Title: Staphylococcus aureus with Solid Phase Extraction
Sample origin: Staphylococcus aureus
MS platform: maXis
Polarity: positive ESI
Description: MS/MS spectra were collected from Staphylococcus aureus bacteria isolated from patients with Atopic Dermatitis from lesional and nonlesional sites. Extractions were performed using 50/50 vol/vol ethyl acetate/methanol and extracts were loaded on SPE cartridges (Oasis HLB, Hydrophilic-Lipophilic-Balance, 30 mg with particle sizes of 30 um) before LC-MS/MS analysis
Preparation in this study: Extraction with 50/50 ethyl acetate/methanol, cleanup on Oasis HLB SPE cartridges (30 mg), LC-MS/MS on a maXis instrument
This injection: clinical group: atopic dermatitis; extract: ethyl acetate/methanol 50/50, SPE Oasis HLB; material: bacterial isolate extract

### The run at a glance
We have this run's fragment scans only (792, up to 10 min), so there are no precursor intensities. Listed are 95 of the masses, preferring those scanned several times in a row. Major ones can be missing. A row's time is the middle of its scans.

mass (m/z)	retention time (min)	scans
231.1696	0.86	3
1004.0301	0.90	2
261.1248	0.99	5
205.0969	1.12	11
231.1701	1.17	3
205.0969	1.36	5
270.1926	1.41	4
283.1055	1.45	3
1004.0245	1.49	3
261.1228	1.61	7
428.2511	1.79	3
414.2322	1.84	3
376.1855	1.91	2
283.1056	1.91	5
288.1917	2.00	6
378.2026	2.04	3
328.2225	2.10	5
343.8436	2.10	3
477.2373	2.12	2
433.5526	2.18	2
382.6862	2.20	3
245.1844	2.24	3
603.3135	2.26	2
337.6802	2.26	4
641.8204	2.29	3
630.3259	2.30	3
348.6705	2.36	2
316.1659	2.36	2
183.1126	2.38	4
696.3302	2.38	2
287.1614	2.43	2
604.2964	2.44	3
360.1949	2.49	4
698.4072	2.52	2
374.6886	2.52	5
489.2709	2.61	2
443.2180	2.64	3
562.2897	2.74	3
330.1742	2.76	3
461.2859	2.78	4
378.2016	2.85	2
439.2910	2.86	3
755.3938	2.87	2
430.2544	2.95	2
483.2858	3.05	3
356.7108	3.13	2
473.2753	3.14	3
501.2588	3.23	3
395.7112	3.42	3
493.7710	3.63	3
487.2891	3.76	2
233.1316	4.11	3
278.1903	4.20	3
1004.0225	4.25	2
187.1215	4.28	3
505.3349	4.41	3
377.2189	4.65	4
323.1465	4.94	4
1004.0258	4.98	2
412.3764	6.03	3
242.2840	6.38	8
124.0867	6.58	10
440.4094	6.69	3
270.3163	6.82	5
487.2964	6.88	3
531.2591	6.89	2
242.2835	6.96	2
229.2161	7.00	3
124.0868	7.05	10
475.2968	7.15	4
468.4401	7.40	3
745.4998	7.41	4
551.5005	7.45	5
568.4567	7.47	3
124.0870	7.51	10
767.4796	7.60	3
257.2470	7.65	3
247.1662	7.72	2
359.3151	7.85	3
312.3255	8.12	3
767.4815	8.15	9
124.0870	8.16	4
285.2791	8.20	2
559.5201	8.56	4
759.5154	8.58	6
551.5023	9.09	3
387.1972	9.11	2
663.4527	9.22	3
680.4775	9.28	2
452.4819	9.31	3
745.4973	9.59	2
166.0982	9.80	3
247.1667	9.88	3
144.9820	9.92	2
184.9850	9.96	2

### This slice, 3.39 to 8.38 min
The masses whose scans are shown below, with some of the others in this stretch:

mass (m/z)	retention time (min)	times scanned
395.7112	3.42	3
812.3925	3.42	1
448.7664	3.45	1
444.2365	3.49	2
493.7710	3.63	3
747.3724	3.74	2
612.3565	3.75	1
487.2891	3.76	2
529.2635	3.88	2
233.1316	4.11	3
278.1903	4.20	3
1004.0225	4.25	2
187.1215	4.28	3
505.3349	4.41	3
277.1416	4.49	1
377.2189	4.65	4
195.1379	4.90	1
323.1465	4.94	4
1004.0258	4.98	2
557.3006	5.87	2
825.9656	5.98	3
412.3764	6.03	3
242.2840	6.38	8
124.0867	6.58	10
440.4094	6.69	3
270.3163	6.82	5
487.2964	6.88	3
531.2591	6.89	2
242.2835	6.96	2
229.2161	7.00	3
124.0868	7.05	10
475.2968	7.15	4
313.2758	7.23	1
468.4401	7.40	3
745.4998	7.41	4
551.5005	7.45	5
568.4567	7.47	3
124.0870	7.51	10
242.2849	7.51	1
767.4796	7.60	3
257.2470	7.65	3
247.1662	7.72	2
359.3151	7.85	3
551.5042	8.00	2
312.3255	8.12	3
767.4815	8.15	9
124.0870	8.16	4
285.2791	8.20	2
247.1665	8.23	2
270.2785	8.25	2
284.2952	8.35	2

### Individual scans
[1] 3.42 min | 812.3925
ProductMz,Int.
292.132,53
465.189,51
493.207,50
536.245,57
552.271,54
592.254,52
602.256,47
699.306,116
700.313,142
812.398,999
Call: [M+Na]+ of C41H55N7O9; a weak lead is CCC(C)C(NC(=O)C1CCCN1C(=O)CNC(=O)C1CCCN1C(=O)C(Cc1ccccc1)NC(=O)C1CCCN1C(=O)C(N)Cc1ccc(O)cc1)C(=O)O or something close to it. This ion alone may not settle the call. Confidence 0.65.

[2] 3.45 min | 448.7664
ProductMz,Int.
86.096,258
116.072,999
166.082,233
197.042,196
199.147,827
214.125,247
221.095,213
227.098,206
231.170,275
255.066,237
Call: Low-mass fragments fit 116.072 C5H10NO2+, 86.096 C5H12N+. Commonly read as 86.096 (leucine or isoleucine immonium), though other structures fit.

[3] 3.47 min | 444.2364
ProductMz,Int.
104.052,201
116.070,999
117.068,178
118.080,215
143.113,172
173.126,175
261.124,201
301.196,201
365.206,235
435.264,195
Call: Low-mass fragments fit 116.070 C5H10NO2+.

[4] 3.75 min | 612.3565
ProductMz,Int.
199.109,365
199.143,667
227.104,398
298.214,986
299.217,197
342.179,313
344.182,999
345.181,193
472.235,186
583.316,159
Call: Not annotated.

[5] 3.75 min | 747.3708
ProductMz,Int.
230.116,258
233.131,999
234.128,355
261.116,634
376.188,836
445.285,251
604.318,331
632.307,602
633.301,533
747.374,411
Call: Ion C39H51N6O9+, likely [M+H]+ of C39H50N6O9; structure open. A better scan would help confirm this. Confidence 0.90.
Peak assignments: 747.374: C39H51N6O9+ (precursor); 632.307: C34H42N5O7+ loss of C5H9NO2; 234.128: C17H16N+; 233.131: C18H17+; 230.116: C14H16NO2+
Possible structures for C39H50N6O9 [M+H]+ (probability): CC(C)CC(NC(=O)C(Cc1ccccc1)NC(=O)C1CCC(=O)N1)C(=O)N1CCCC1C(=O)NC(Cc1ccc(O)cc1)C(=O)N1CCCC1C(=O)O (in silico) 0.14; none of these 0.86

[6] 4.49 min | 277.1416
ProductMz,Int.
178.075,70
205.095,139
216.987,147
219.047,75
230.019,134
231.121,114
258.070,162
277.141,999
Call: The ion is C14H22NaO4+. This ion alone may not settle the call.

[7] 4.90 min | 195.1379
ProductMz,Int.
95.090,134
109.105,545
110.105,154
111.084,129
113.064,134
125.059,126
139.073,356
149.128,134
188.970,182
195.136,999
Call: Best ion formula, uncertain: C12H19O2+. Some main peaks are unassigned, so the spectrum may be mixed.

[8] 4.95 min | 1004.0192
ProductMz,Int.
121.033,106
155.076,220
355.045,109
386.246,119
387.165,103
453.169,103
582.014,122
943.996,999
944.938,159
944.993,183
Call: Neutral losses: C3H9N to 944.938, C2H4O2 to 943.996.

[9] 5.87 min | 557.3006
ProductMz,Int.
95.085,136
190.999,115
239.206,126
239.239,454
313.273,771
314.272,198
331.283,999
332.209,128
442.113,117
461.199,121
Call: Tentatively the lipid SQMG 16:0 (C25H48O11S, [M+H]+). A better scan would help confirm this. Confidence 0.52.
Peak assignments: 461.199: C18H37O11S+ loss of C7H12; 331.283: C19H39O4+; 313.273: C19H37O3+; 95.085: C7H11+

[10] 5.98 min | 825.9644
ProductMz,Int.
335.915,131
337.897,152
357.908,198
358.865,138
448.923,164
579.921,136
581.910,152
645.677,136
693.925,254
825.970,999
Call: Neutral losses: C5H8O4 to 693.925.

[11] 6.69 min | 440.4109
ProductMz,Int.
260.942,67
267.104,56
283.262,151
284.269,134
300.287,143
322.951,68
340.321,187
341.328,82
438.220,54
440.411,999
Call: Ion C27H54NO3+, likely [M+H]+ of C27H53NO3; structure open. Confidence 0.84. Class: Fatty Acyls. A better scan would help confirm this.
Peak assignments: 440.411: C27H54NO3+ (precursor); 340.321: C21H42NO2+ loss of C6H12O; 300.287: C18H38NO2+ loss of C9H16O; 283.262: C18H35O2+ loss of C9H19NO
Possible structures for C27H53NO3 [M+H]+ (probability): CCCCCCCCCCCCCCCC(=O)OCCN1C(C)(C)CC(O)CC1(C)C (in silico) 0.17; none of these 0.83

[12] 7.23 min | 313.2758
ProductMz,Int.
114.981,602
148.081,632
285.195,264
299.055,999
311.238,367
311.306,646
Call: Best ion formula, uncertain: C19H37O3+. This ion alone may not settle the call.

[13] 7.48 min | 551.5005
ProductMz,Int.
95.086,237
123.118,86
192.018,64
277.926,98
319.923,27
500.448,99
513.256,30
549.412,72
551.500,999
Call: Low-mass fragments fit 123.118 C9H15+, 95.086 C7H11+.

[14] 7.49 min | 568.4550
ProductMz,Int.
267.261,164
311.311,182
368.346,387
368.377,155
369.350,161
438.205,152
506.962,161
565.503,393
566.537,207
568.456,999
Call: Best ion formula, uncertain: C33H62NO6+. A better scan would help confirm this. Some main peaks are unassigned, so the spectrum may be mixed.

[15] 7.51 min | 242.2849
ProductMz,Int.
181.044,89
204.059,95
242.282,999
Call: Best ion formula, uncertain: C16H36N+. A better scan would help confirm this.

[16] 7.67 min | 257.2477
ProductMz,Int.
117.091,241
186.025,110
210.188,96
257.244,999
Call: Best ion formula, uncertain: C16H33O2+. Confidence 0.78. Class: Fatty Acyls.
Peak assignments: 257.244: C16H33O2+ (precursor); 117.091: C6H13O2+ loss of C10H20
Possible structures for C16H32O2 [M+H]+ (probability): 8-methylnonyl hexanoate, CCCCCC(=O)OCCCCCCCC(C)C 0.37; decyl hexanoate, CCCCCCCCCCOC(=O)CCCCC 0.11; 8-methylnonyl 4-methylpentanoate, CC(C)CCCCCCCOC(=O)CCC(C)C 0.05; decyl 4-methylpentanoate, CCCCCCCCCCOC(=O)CCC(C)C 0.04; Tetradecyl acetate, CCCCCCCCCCCCCCOC(C)=O 0.03; none of these 0.40

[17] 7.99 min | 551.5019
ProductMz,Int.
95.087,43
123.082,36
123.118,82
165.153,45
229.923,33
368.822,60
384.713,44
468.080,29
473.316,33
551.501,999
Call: Low-mass fragments fit 123.118 C9H15+, 123.082 C8H11O+, 95.087 C7H11+.

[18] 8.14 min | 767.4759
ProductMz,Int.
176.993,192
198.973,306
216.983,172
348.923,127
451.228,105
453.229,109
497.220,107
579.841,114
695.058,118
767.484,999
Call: Best ion formula, uncertain: C40H73NaO10P+. A better scan would help confirm this.

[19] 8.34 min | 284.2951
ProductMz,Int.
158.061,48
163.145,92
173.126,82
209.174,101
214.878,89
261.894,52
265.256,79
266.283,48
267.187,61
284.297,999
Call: Best ion formula, uncertain: C18H38NO+.

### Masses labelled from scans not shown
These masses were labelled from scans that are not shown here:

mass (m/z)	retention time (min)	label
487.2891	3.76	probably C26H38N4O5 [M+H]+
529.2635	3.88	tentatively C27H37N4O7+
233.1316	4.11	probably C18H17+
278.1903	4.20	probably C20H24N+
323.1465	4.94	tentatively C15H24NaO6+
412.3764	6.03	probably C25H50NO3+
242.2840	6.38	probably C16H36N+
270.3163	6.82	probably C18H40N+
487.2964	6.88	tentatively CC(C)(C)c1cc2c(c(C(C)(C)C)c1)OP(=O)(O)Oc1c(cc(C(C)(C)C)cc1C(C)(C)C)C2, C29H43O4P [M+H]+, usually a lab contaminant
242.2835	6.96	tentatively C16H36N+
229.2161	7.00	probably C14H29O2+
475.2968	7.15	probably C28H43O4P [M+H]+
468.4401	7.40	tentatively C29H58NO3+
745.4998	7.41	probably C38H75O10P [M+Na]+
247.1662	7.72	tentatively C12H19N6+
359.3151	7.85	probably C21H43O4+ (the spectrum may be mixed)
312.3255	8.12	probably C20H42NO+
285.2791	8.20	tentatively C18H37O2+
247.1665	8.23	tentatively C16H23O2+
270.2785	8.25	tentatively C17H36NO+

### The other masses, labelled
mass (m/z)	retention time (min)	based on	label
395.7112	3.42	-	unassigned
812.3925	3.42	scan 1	tentatively CCC(C)C(NC(=O)C1CCCN1C(=O)CNC(=O)C1CCCN1C(=O)C(Cc1ccccc1)NC(=O)C1CCCN1C(=O)C(N)Cc1ccc(O)cc1)C(=O)O or an isomer, C41H55N7O9 [M+Na]+
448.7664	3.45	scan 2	unassigned
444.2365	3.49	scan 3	unassigned
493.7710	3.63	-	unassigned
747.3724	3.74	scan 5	probably C39H50N6O9 [M+H]+
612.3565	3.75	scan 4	unassigned
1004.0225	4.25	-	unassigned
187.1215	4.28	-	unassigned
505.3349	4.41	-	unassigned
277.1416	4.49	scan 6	probably C14H22NaO4+
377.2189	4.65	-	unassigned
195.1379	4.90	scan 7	tentatively C12H19O2+ (the spectrum may be mixed)
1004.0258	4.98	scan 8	unassigned
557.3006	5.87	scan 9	tentatively SQMG 16:0, C25H48O11S [M+H]+
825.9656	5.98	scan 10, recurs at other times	unassigned (perhaps background, or a peak's tail)
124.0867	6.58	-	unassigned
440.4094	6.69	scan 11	probably C27H53NO3 [M+H]+
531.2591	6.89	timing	probably [M+2Na-H]+ of the molecule that gives 487.2964 (C29H43O4P), usually a lab contaminant
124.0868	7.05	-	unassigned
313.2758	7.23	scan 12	tentatively C19H37O3+
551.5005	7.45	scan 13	unassigned
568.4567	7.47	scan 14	tentatively C33H62NO6+ (the spectrum may be mixed)
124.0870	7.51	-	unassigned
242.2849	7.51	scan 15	tentatively C16H36N+
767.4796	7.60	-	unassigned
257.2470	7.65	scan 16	tentatively C16H33O2+
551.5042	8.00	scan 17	unassigned
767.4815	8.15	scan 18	tentatively C40H73NaO10P+
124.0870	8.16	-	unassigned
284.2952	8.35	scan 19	tentatively C18H38NO+

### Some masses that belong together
- At 6.88 min, 2 masses probably come from one molecule, tentatively CC(C)(C)c1cc2c(c(C(C)(C)C)c1)OP(=O)(O)Oc1c(cc(C(C)(C)C)cc1C(C)(C)C)C2 (C29H43O4P), usually a lab contaminant: 487.2964 [M+H]+ and 531.2591 [M+2Na-H]+.